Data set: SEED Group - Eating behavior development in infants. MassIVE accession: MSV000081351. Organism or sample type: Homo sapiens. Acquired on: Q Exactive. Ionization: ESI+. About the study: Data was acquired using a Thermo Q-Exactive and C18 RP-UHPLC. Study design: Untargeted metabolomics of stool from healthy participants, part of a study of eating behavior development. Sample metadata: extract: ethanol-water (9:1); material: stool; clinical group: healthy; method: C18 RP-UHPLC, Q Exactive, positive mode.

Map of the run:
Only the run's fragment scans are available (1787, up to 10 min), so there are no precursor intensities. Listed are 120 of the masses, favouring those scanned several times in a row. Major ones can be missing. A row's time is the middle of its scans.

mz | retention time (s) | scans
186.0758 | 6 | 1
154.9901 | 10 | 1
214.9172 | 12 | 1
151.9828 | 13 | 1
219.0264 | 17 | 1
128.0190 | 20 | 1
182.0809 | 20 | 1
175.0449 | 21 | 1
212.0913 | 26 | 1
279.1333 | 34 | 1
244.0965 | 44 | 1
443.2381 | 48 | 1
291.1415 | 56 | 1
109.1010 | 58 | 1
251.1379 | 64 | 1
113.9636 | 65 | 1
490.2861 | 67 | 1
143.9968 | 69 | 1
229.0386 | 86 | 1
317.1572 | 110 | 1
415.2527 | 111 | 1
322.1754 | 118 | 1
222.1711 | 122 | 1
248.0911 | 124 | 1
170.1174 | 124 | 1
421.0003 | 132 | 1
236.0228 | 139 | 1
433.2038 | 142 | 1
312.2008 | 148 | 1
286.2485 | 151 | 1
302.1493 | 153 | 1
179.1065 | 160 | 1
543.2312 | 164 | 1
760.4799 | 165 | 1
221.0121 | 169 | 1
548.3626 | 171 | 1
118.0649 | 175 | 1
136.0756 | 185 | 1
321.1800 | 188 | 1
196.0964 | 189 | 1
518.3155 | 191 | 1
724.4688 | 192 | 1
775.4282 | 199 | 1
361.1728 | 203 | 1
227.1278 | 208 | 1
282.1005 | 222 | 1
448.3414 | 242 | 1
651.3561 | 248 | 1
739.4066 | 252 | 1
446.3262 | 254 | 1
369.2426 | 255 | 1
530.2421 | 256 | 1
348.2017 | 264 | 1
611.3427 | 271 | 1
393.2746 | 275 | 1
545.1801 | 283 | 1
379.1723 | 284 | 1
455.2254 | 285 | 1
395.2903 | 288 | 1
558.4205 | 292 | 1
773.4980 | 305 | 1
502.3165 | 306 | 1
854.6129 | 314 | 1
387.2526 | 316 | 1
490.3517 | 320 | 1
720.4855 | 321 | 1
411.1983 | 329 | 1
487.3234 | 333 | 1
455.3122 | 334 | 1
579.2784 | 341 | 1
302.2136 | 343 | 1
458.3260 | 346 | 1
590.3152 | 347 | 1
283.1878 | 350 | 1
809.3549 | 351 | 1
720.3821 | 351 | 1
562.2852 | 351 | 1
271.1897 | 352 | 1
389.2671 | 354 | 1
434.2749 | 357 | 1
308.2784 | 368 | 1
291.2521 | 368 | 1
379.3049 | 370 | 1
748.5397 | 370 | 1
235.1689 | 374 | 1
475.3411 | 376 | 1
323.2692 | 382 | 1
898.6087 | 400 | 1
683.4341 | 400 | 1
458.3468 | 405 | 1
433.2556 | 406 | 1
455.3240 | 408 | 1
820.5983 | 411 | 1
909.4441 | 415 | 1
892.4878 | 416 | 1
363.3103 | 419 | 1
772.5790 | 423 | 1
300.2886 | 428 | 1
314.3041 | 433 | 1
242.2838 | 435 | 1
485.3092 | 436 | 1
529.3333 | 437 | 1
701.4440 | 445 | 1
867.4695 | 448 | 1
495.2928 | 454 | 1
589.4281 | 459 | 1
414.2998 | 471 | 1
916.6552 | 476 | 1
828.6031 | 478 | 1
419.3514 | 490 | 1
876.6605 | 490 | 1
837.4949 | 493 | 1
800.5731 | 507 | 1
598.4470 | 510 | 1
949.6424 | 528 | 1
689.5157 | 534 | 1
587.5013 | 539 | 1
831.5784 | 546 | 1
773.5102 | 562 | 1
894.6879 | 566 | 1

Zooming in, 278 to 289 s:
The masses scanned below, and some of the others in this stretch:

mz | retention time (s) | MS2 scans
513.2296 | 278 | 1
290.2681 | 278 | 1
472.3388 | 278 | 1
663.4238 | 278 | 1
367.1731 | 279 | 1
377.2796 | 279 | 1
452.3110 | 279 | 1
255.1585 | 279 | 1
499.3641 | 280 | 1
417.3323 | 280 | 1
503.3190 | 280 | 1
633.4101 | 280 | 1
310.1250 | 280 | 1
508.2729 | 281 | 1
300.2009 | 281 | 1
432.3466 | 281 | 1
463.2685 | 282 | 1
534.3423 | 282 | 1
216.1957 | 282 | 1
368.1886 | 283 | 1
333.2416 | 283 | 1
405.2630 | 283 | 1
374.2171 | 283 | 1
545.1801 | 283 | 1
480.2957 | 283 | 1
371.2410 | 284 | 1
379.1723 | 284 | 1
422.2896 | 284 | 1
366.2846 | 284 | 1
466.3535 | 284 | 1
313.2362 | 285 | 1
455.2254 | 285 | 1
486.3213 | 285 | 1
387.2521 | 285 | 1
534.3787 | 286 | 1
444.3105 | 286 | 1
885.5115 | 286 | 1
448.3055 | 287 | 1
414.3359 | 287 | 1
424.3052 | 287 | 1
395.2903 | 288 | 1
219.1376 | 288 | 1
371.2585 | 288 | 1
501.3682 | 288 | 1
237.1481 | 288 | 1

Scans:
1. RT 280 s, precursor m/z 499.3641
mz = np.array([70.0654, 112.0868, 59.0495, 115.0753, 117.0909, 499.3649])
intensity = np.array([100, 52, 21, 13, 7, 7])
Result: Small ions: 70.0654 C4H8N+, 59.0495 C3H7O+. Ranked ion formulas (unconfirmed): C29H47N4O3+, score 0.10. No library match.

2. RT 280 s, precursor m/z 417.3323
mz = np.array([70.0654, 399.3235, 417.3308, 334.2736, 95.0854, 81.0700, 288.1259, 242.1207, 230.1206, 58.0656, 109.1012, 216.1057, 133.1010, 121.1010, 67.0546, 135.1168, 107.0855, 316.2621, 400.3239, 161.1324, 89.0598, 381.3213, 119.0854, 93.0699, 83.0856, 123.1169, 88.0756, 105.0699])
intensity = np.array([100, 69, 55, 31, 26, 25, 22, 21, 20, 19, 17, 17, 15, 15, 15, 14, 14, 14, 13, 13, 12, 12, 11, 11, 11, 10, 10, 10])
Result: Neutral losses: H2O to 399.3235. Ranked ion formulas (unconfirmed): C22H45N2O5+, score 0.90. The first would be C22H44N2O5 as [M+H]+. If C22H45N2O5+: assigned product ions: 399.3235 C22H43N2O4+, 334.2736 C21H36NO2+, 316.2621 C21H34NO+, 161.1324 C12H17+, 135.1168 C10H15+, 123.1169 C9H15+, 121.1010 C9H13+, 119.0854 C9H11+, 109.1012 C8H13+, 107.0855 C8H11+, 105.0699 C8H9+, 95.0854 C7H11+, 93.0699 C7H9+, 88.0756 C4H10NO+, 83.0856 C6H11+, 81.0700 C6H9+, 70.0654 C4H8N+, 67.0546 C5H7+, 58.0656 C3H8N+. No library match.

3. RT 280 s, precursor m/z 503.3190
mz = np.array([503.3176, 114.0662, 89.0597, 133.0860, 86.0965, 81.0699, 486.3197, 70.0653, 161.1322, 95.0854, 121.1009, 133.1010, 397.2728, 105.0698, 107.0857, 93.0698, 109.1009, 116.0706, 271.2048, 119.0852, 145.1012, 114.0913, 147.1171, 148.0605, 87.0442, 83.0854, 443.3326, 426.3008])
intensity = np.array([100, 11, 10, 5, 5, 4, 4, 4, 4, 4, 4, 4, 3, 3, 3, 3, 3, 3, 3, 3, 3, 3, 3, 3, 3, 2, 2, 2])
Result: Small ions: 161.1322 C12H17+, 147.1171 C11H15+, 145.1012 C11H13+, 121.1009 C9H13+, 119.0852 C9H11+, 116.0706 C5H10NO2+, 109.1009 C8H13+, 107.0857 C8H11+, 105.0698 C8H9+, 95.0854 C7H11+, 93.0698 C7H9+, 89.0597 C4H9O2+, 87.0442 C4H7O2+, 86.0965 C5H12N+, 83.0854 C6H11+, 81.0699 C6H9+, 70.0653 C4H8N+. Formula: undetermined. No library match.

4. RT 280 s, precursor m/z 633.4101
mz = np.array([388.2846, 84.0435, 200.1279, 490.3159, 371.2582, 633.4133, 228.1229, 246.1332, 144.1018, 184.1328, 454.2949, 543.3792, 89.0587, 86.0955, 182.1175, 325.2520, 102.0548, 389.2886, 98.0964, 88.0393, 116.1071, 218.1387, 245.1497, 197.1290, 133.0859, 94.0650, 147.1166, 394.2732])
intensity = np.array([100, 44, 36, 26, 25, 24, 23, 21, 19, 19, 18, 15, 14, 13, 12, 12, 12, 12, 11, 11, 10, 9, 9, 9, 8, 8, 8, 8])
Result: Small ions: 147.1166 C11H15+, 116.1071 C6H14NO+, 102.0548 C4H8NO2+, 98.0964 C6H12N+, 94.0650 C6H8N+, 88.0393 C3H6NO2+, 86.0955 C5H12N+, 84.0435 C4H6NO+. Ranked ion formulas (unconfirmed): C35H57N2O8+, score 0.28. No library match.

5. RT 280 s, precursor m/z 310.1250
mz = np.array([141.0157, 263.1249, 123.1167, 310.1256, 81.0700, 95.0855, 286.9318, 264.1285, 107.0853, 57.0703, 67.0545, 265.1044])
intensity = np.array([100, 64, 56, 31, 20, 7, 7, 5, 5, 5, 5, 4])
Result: Small ions: 123.1167 C9H15+, 107.0853 C8H11+, 95.0855 C7H11+, 81.0700 C6H9+. Formula: undetermined. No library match.

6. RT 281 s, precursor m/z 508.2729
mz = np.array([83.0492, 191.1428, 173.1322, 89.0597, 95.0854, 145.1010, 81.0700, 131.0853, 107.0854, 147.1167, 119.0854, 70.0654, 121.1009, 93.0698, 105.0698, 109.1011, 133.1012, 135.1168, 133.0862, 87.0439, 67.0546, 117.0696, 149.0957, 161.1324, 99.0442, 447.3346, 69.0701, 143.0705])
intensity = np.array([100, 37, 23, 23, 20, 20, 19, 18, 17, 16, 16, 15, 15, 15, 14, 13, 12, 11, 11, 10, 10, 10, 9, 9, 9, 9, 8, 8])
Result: C23H42NO11+; most likely C23H38O11 as [M+NH4]+. No structure assigned. Estimated probability 0.88.
Assigned peaks:
191.1428 C13H19O+
173.1322 C13H17+
161.1324 C12H17+
149.0957 C10H13O+
147.1167 C11H15+
145.1010 C11H13+
143.0705 C7H11O3+
135.1168 C10H15+
131.0853 C10H11+
121.1009 C9H13+
119.0854 C9H11+
117.0696 C9H9+
109.1011 C8H13+
107.0854 C8H11+
105.0698 C8H9+
99.0442 C5H7O2+
95.0854 C7H11+
93.0698 C7H9+
89.0597 C4H9O2+
87.0439 C4H7O2+
83.0492 C5H7O+
81.0700 C6H9+
69.0701 C5H9+
67.0546 C5H7+

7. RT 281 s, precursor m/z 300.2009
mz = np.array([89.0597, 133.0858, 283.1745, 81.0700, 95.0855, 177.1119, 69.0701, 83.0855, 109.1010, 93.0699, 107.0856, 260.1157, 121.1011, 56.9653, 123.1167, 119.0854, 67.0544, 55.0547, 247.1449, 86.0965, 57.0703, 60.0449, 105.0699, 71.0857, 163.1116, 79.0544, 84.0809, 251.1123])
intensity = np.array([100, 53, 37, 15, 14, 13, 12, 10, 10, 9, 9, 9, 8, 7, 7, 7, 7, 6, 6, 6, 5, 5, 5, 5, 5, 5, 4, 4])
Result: Tentative composition C12H30NO7+. Estimated probability 0.66.
Assigned peaks:
283.1745 C12H27O7+ (NH3 lost)
163.1116 C11H15O+
123.1167 C9H15+
121.1011 C9H13+
119.0854 C9H11+
109.1010 C8H13+
107.0856 C8H11+
105.0699 C8H9+
95.0855 C7H11+
93.0699 C7H9+
89.0597 C4H9O2+
86.0965 C5H12N+
84.0809 C5H10N+
83.0855 C6H11+
81.0700 C6H9+
79.0544 C6H7+
71.0857 C5H11+
69.0701 C5H9+
67.0544 C5H7+
60.0449 C2H6NO+
57.0703 C4H9+
55.0547 C4H7+

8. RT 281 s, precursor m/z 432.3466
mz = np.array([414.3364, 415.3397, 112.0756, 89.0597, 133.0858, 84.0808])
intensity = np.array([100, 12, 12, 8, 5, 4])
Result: Tentatively CC1CNC2C(C)C3C(CC4C5CCC6CC(O)CCC6(C)C5CCC43C)OC2(O)C1 or a related isomer (C27H45NO3, [M+H]+). Estimated probability 0.51. Likely class: Steroids and steroid derivatives.
Assigned peaks:
414.3364 C27H44NO2+ (H2O lost)
112.0756 C6H10NO+
84.0808 C5H10N+
Ranked candidates for C27H45NO3 [M+H]+:
0.35 CC1CNC2C(C)C3C(CC4C5CCC6CC(O)CCC6(C)C5CCC43C)OC2(O)C1
0.06 CC1CNC2(CC1O)OC1CC3C4CCC5CC(O)CCC5(C)C4CCC3(C)C1C2C
0.03 Peimine, CC1CCC2N(C1)CC1C3CC4C(CC(O)C5CC(O)CCC54C)C3CCC1C2(C)O
0.56 not listed

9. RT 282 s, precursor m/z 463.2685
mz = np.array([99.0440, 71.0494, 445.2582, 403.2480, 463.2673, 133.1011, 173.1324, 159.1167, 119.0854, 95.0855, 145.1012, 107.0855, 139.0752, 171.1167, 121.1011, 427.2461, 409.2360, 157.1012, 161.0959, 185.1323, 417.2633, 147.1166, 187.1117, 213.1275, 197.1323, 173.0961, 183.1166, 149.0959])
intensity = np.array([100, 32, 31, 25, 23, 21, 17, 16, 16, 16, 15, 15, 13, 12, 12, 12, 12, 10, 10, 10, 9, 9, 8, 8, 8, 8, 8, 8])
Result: Composition C26H39O7+; not identified further. Estimated probability 1.00.
Assigned peaks:
463.2673 precursor
445.2582 C26H37O6+ (H2O lost)
427.2461 C26H35O5+ (2 H2O lost)
417.2633 C25H37O5+ (CH2O2 lost)
409.2360 C26H33O4+ (3 H2O lost)
403.2480 C24H35O5+ (C2H4O2 lost)
213.1275 C15H17O+
197.1323 C15H17+
187.1117 C13H15O+
185.1323 C14H17+
183.1166 C14H15+
173.1324 C13H17+
173.0961 C12H13O+
171.1167 C13H15+
161.0959 C11H13O+
159.1167 C12H15+
157.1012 C12H13+
149.0959 C10H13O+
147.1166 C11H15+
145.1012 C11H13+
139.0752 C8H11O2+
121.1011 C9H13+
119.0854 C9H11+
107.0855 C8H11+
99.0440 C5H7O2+
95.0855 C7H11+
71.0494 C4H7O+

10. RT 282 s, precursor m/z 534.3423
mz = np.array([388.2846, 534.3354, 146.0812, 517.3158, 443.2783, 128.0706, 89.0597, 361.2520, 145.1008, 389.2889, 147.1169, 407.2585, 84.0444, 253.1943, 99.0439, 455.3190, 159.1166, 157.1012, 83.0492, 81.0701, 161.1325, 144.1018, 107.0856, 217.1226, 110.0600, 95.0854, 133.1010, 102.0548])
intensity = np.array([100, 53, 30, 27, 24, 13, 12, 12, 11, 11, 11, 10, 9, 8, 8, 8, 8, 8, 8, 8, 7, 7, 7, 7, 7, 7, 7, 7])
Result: Neutral losses: NH3 to 517.3158, C3H9NO2 to 443.2783, C6H10O4 to 388.2846. Ranked ion formulas (unconfirmed): C30H48NO7+, score 0.71. If C30H48NO7+: fragments: 517.3158 C30H45O7+, 443.2783 C27H39O5+, 407.2585 C27H35O3+, 388.2846 C24H38NO3+, 253.1943 C19H25+, 217.1226 C14H17O2+, 161.1325 C12H17+, 159.1166 C12H15+, 157.1012 C12H13+, 147.1169 C11H15+, 145.1008 C11H13+, 107.0856 C8H11+, 99.0439 C5H7O2+, 95.0854 C7H11+, 83.0492 C5H7O+, 81.0701 C6H9+. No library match.

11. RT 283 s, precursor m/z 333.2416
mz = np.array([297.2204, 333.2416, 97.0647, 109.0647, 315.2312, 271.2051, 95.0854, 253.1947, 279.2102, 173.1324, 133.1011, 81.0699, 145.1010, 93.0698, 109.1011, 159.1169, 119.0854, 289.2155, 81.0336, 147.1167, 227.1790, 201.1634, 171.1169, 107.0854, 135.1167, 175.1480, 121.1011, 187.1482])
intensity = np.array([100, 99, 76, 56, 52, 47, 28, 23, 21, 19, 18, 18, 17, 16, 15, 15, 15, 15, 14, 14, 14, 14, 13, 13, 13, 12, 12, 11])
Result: Level 3: related to the [M+H]+ ion of 17alpha-hydroxyprogesterone, CC(=O)C1(O)CCC2C3CC=C4CC(=O)CCC4(C)C3CCC21C, with +H2 (+2.0157 Da). So [M+H]+ of C21H32O3. The link is tentative.
Assigned peaks:
333.2416 precursor
315.2312 C21H31O2+ (H2O lost)
297.2204 C21H29O+ (2 H2O lost)
289.2155 C19H29O2+ (C2H4O lost)
279.2102 C21H27+ (3 H2O lost)
271.2051 C19H27O+ (C2H6O2 lost)
253.1947 C19H25+
227.1790 C17H23+
201.1634 C15H21+
187.1482 C14H19+
175.1480 C13H19+
173.1324 C13H17+
171.1169 C13H15+
159.1169 C12H15+
147.1167 C11H15+
145.1010 C11H13+
135.1167 C10H15+
121.1011 C9H13+
119.0854 C9H11+
109.1011 C8H13+
109.0647 C7H9O+
107.0854 C8H11+
97.0647 C6H9O+
95.0854 C7H11+
81.0699 C6H9+

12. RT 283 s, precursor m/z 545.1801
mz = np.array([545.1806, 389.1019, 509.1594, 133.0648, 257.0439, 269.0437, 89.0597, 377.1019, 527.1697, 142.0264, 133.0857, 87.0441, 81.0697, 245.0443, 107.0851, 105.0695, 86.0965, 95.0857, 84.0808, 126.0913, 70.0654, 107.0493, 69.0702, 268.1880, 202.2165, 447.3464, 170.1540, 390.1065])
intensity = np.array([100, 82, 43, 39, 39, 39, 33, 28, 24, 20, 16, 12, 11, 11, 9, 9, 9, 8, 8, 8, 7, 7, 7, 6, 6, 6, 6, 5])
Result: Neutral losses: H2O to 527.1697, 2 H2O to 509.1594. Small ions: 170.1540 C10H20NO+, 126.0913 C7H12NO+, 107.0851 C8H11+, 107.0493 C7H7O+, 105.0695 C8H9+, 95.0857 C7H11+, 89.0597 C4H9O2+, 87.0441 C4H7O2+, 86.0965 C5H12N+, 84.0808 C5H10N+, 81.0697 C6H9+, 70.0654 C4H8N+, 69.0702 C5H9+. Formula: undetermined. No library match.

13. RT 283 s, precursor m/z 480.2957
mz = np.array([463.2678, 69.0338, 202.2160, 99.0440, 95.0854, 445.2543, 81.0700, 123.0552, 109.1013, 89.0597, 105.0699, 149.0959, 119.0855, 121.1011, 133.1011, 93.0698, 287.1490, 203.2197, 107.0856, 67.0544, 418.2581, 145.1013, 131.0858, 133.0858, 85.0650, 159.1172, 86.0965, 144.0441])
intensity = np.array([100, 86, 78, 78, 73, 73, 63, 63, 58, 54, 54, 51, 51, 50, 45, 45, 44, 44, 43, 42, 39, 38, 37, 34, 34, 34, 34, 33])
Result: Tentative composition C26H42NO7+. Estimated probability 0.80.
Assigned peaks:
463.2678 C26H39O7+ (NH3 lost)
418.2581 C24H36NO5+ (C2H6O2 lost)
287.1490 C14H23O6+
202.2160 C12H28NO+
159.1172 C12H15+
149.0959 C10H13O+
145.1013 C11H13+
144.0441 C9H6NO+
131.0858 C10H11+
121.1011 C9H13+
119.0855 C9H11+
109.1013 C8H13+
107.0856 C8H11+
105.0699 C8H9+
99.0440 C5H7O2+
95.0854 C7H11+
93.0698 C7H9+
86.0965 C5H12N+
85.0650 C5H9O+
81.0700 C6H9+
69.0338 C4H5O+
67.0544 C5H7+

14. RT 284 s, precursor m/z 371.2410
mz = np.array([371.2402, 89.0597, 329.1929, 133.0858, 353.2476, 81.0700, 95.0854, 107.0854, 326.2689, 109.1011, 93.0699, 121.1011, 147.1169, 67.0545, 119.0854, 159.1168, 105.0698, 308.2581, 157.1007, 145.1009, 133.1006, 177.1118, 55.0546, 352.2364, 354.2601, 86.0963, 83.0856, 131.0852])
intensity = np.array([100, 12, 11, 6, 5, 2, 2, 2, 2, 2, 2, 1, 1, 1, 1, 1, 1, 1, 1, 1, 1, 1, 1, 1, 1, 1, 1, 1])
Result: Tentative composition C20H35O6+. May be an in-source fragment. Estimated probability 0.60.
Assigned peaks:
371.2402 precursor
177.1118 C8H17O4+
159.1168 C12H15+
157.1007 C12H13+
147.1169 C11H15+
145.1009 C11H13+
131.0852 C10H11+
121.1011 C9H13+
119.0854 C9H11+
109.1011 C8H13+
107.0854 C8H11+
105.0698 C8H9+
95.0854 C7H11+
93.0699 C7H9+
89.0597 C4H9O2+
83.0856 C6H11+
81.0700 C6H9+
67.0545 C5H7+
55.0546 C4H7+

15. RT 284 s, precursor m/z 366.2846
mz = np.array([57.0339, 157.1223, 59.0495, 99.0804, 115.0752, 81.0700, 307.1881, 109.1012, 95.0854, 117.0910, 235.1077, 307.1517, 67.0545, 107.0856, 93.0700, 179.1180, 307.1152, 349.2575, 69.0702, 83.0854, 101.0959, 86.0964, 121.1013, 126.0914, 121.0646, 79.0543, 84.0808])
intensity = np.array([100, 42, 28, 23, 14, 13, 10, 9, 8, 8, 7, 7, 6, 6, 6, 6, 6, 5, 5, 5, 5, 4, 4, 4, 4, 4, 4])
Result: C18H40NO6+; most likely C18H36O6 as [M+NH4]+. No structure assigned. Estimated probability 0.89.
Assigned peaks:
349.2575 C18H37O6+ (NH3 lost)
157.1223 C9H17O2+
121.1013 C9H13+
121.0646 C8H9O+
117.0910 C6H13O2+
115.0752 C6H11O2+
109.1012 C8H13+
107.0856 C8H11+
101.0959 C6H13O+
99.0804 C6H11O+
95.0854 C7H11+
93.0700 C7H9+
83.0854 C6H11+
81.0700 C6H9+
79.0543 C6H7+
69.0702 C5H9+
67.0545 C5H7+
59.0495 C3H7O+
57.0339 C3H5O+
Ranked candidates for C18H36O6 [M+NH4]+:
0.08 1,5,9,13,17,21-hexaoxacyclotetracosane, C1COCCCOCCCOCCCOCCCOCCCOC1
0.06 CC1COC(C)COC(C)COC(C)COC(C)COC(C)CO1
0.04 C=CCOCC(C)OCC(C)OCC(C)OCC(C)OCC(C)O
0.82 not listed

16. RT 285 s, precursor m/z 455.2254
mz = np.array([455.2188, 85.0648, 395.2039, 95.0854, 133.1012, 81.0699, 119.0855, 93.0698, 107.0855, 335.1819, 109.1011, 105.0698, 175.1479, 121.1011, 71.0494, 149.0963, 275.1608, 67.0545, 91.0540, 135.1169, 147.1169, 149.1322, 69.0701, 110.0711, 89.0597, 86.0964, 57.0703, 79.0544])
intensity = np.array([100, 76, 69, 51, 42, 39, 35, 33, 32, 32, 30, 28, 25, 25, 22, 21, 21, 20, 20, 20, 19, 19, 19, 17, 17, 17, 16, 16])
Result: Neutral losses: C2H4O2 to 395.2039, C6H12O6 to 275.1608. Small ions: 149.1322 C11H17+, 149.0963 C10H13O+, 147.1169 C11H15+, 135.1169 C10H15+, 121.1011 C9H13+, 119.0855 C9H11+, 110.0711 C5H8N3+, 109.1011 C8H13+, 107.0855 C8H11+, 105.0698 C8H9+, 95.0854 C7H11+, 93.0698 C7H9+, 91.0540 C7H7+, 89.0597 C4H9O2+, 86.0964 C5H12N+, 85.0648 C5H9O+, 81.0699 C6H9+, 79.0544 C6H7+, 71.0494 C4H7O+, 69.0701 C5H9+, 67.0545 C5H7+, 57.0703 C4H9+. Formula: undetermined. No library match.

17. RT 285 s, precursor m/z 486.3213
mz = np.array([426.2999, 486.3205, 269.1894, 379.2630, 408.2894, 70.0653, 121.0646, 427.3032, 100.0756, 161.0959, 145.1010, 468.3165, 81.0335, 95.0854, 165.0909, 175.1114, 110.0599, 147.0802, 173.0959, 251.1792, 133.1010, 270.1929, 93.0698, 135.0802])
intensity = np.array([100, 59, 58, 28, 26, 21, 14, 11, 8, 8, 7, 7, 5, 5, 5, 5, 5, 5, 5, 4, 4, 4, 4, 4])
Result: Composition C29H44NO5+; not identified further. This scan alone may not settle the call. Estimated probability 0.93.
Assigned peaks:
486.3205 precursor
426.2999 C27H40NO3+ (C2H4O2 lost)
408.2894 C27H38NO2+ (C2H6O3 lost)
379.2630 C26H35O2+
269.1894 C19H25O+
251.1792 C19H23+
175.1114 C12H15O+
173.0959 C12H13O+
165.0909 C10H13O2+
161.0959 C11H13O+
147.0802 C10H11O+
145.1010 C11H13+
135.0802 C9H11O+
121.0646 C8H9O+
110.0599 C6H8NO+
100.0756 C5H10NO+
95.0854 C7H11+
93.0698 C7H9+
81.0335 C5H5O+
70.0653 C4H8N+
Ranked candidates for C29H43NO5 [M+H]+:
0.10 CC12CCC3C(CCC4(O)CC(O)CCC34C=NC3CCCCC3)C1(O)CCC2C1=CC(=O)OC1
0.06 Delaminomycin C, CCC(O)C(C)C=CC=CC(O)CC1C=CC2CC(C)CC(C)C2C1(C)C(O)=C1C(=O)CNC1=O
0.84 not listed

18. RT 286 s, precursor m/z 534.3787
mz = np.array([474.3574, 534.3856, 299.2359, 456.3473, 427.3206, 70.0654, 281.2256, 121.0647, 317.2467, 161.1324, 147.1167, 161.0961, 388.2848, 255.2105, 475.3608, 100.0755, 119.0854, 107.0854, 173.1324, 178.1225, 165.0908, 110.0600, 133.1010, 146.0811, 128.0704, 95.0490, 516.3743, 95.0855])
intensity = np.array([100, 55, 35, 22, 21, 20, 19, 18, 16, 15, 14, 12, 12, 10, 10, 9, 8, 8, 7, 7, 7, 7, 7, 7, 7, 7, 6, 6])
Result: Neutral losses: C2H4O2 to 474.3574. Ranked ion formulas (unconfirmed): C31H52NO6+, score 0.85. If C31H52NO6+: fragment formulas: 474.3574 C29H48NO4+, 456.3473 C29H46NO3+, 427.3206 C28H43O3+, 388.2848 C24H38NO3+, 317.2467 C21H33O2+, 299.2359 C21H31O+, 281.2256 C21H29+, 255.2105 C19H27+, 178.1225 C11H16NO+, 173.1324 C13H17+, 165.0908 C10H13O2+, 161.1324 C12H17+, 161.0961 C11H13O+, 147.1167 C11H15+, 146.0811 C6H12NO3+, 128.0704 C6H10NO2+, 121.0647 C8H9O+, 119.0854 C9H11+, 110.0600 C6H8NO+, 107.0854 C8H11+, 100.0755 C5H10NO+, 95.0855 C7H11+, 95.0490 C6H7O+, 70.0654 C4H8N+. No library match.

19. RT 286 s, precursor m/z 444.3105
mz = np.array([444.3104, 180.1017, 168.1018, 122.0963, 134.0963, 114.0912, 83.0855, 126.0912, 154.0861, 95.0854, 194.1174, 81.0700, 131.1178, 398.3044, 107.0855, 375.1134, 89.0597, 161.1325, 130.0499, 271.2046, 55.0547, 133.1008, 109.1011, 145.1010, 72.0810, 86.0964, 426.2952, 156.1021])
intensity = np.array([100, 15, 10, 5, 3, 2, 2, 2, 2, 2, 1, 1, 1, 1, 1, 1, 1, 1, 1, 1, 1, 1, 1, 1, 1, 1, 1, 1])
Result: Tentative composition C27H42NO4+. Estimated probability 0.63.
Assigned peaks:
444.3104 precursor
398.3044 C26H40NO2+ (CH2O2 lost)
271.2046 C19H27O+
194.1174 C11H16NO2+
180.1017 C10H14NO2+
168.1018 C9H14NO2+
161.1325 C12H17+
156.1021 C8H14NO2+
154.0861 C8H12NO2+
145.1010 C11H13+
134.0963 C9H12N+
130.0499 C5H8NO3+
126.0912 C7H12NO+
122.0963 C8H12N+
114.0912 C6H12NO+
109.1011 C8H13+
107.0855 C8H11+
95.0854 C7H11+
86.0964 C5H12N+
83.0855 C6H11+
81.0700 C6H9+
72.0810 C4H10N+
55.0547 C4H7+

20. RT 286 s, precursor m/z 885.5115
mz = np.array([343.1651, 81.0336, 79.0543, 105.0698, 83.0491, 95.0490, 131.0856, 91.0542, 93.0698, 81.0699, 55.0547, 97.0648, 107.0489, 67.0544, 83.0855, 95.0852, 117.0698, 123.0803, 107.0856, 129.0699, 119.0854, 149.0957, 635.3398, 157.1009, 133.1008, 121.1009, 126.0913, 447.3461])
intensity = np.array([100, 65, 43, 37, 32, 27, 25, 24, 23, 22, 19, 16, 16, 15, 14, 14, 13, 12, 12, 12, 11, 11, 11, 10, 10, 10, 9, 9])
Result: Small ions: 157.1009 C12H13+, 131.0856 C10H11+, 129.0699 C10H9+, 126.0913 C7H12NO+, 121.1009 C9H13+, 119.0854 C9H11+, 117.0698 C9H9+, 107.0856 C8H11+, 105.0698 C8H9+, 97.0648 C6H9O+, 95.0852 C7H11+, 93.0698 C7H9+, 91.0542 C7H7+, 83.0855 C6H11+, 83.0491 C5H7O+, 81.0699 C6H9+, 81.0336 C5H5O+, 79.0543 C6H7+, 67.0544 C5H7+, 55.0547 C4H7+. Formula: undetermined. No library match.

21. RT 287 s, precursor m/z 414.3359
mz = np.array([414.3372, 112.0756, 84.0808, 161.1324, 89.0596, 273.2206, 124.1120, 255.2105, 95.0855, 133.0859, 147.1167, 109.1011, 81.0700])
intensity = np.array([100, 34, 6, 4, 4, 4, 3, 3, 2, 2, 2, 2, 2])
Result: C27H44NO2+; most likely C27H43NO2 as [M+H]+. No structure assigned. Estimated probability 0.80.
Assigned peaks:
414.3372 precursor
273.2206 C19H29O+
255.2105 C19H27+
161.1324 C12H17+
147.1167 C11H15+
124.1120 C8H14N+
112.0756 C6H10NO+
109.1011 C8H13+
95.0855 C7H11+
84.0808 C5H10N+
81.0700 C6H9+
Ranked candidates for C27H43NO2 [M+H]+:
0.11 CC1C=CC2(NC1)OC1CC3C4CCC5CC(O)CCC5(C)C4CCC3(C)C1C2C (in silico)
0.06 CC1CNC2=C(C1)OC1CC3C4CCC5CC(O)CCC5(C)C4CCC3(C)C1C2C
0.05 CC1CN=C(C(C)C2CCC3C4CCC5CC(O)CCC5(C)C4CCC23C)C(=O)C1
0.78 not listed

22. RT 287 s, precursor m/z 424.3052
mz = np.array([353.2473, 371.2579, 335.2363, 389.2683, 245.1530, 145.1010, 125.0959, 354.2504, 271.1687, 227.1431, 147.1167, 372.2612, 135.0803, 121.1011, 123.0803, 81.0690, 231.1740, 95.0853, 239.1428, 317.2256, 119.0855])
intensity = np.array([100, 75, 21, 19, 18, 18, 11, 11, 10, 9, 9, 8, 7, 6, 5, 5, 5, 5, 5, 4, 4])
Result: [M+NH4]+ of C24H38O5; probably CC(CCC(=O)O)C1CCC2C3C(=O)C(O)C4CC(O)CCC4(C)C3CCC12C or a near isomer. Estimated probability 0.71.
Assigned peaks:
389.2683 C24H37O4+ (H2O + NH3 lost)
371.2579 C24H35O3+ (2 H2O + NH3 lost)
353.2473 C24H33O2+
335.2363 C24H31O+
231.1740 C16H23O+
227.1431 C16H19O+
147.1167 C11H15+
145.1010 C11H13+
135.0803 C9H11O+
125.0959 C8H13O+
123.0803 C8H11O+
121.1011 C9H13+
119.0855 C9H11+
95.0853 C7H11+
81.0690 C6H9+
Ranked candidates for C24H38O5 [M+NH4]+:
0.14 CC(CCC(=O)O)C1CCC2C3C(=O)C(O)C4CC(O)CCC4(C)C3CCC12C
0.86 not listed

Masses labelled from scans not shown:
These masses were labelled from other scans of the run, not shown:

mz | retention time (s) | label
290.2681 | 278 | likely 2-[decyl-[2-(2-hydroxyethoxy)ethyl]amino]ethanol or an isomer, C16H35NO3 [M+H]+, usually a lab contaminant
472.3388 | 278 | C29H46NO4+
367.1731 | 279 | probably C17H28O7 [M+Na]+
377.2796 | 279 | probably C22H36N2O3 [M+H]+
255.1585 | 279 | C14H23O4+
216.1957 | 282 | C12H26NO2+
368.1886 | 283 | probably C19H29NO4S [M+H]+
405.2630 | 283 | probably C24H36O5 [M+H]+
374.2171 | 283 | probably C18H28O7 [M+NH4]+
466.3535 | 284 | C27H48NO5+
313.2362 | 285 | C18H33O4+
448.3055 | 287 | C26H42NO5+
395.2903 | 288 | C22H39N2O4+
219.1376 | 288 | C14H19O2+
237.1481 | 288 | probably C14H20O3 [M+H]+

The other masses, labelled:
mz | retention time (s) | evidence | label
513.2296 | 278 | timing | probably [M+Na]+ of the molecule that gives 508.2729 (C23H38O11)
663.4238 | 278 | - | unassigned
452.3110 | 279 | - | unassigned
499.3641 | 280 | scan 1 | unassigned
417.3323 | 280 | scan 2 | unassigned
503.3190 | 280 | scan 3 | unassigned
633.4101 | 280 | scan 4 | unassigned
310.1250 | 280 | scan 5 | unassigned
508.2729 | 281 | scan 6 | probably C23H38O11 [M+NH4]+
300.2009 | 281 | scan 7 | tentatively C12H30NO7+
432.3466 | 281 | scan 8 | tentatively CC1CNC2C(C)C3C(CC4C5CCC6CC(O)CCC6(C)C5CCC43C)OC2(O)C1 or an isomer, C27H45NO3 [M+H]+
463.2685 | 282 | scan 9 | C26H39O7+
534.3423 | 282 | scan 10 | unassigned
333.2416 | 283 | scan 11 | probably C21H32O3 [M+H]+
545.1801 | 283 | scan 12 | unassigned
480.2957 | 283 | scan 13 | tentatively C26H42NO7+
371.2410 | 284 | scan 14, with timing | tentatively C20H35O6+, though it may just be [M+Na]+ of the molecule that gives 366.2846 (C18H36O6)
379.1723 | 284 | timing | probably [M+Na]+ of the molecule that gives 374.2171 (C18H28O7)
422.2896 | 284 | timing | probably [M+NH4]+ of the molecule that gives 405.2630 (C24H36O5)
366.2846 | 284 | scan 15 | probably C18H36O6 [M+NH4]+
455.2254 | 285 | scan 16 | unassigned
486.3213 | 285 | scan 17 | probably C29H44NO5+
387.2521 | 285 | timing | probably [M+H-H2O]+ of the molecule that gives 405.2630 (C24H36O5)
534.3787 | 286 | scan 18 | unassigned
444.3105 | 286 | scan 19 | tentatively C27H42NO4+
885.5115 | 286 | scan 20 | unassigned
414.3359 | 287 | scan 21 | probably C27H43NO2 [M+H]+
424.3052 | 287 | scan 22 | likely CC(CCC(=O)O)C1CCC2C3C(=O)C(O)C4CC(O)CCC4(C)C3CCC12C or an isomer, C24H38O5 [M+NH4]+
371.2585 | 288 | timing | probably [M+H-2H2O]+ of the molecule that gives 424.3052 (C24H38O5)
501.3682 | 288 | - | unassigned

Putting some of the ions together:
- At 281 s, 2 masses probably come from one molecule, C23H38O11: 508.2729 [M+NH4]+ and 513.2296 [M+Na]+.
- At 283 s, 3 masses probably come from one molecule, C24H36O5: 405.2630 [M+H]+, 422.2896 [M+NH4]+ and 387.2521 [M+H-H2O]+.
- At 283 s, 2 masses probably come from one molecule, C18H28O7: 374.2171 [M+NH4]+ and 379.1723 [M+Na]+.
- At 287 s, 2 masses probably come from one molecule, likely CC(CCC(=O)O)C1CCC2C3C(=O)C(O)C4CC(O)CCC4(C)C3CCC12C or an isomer (C24H38O5): 424.3052 [M+NH4]+ and 371.2585 [M+H-2H2O]+.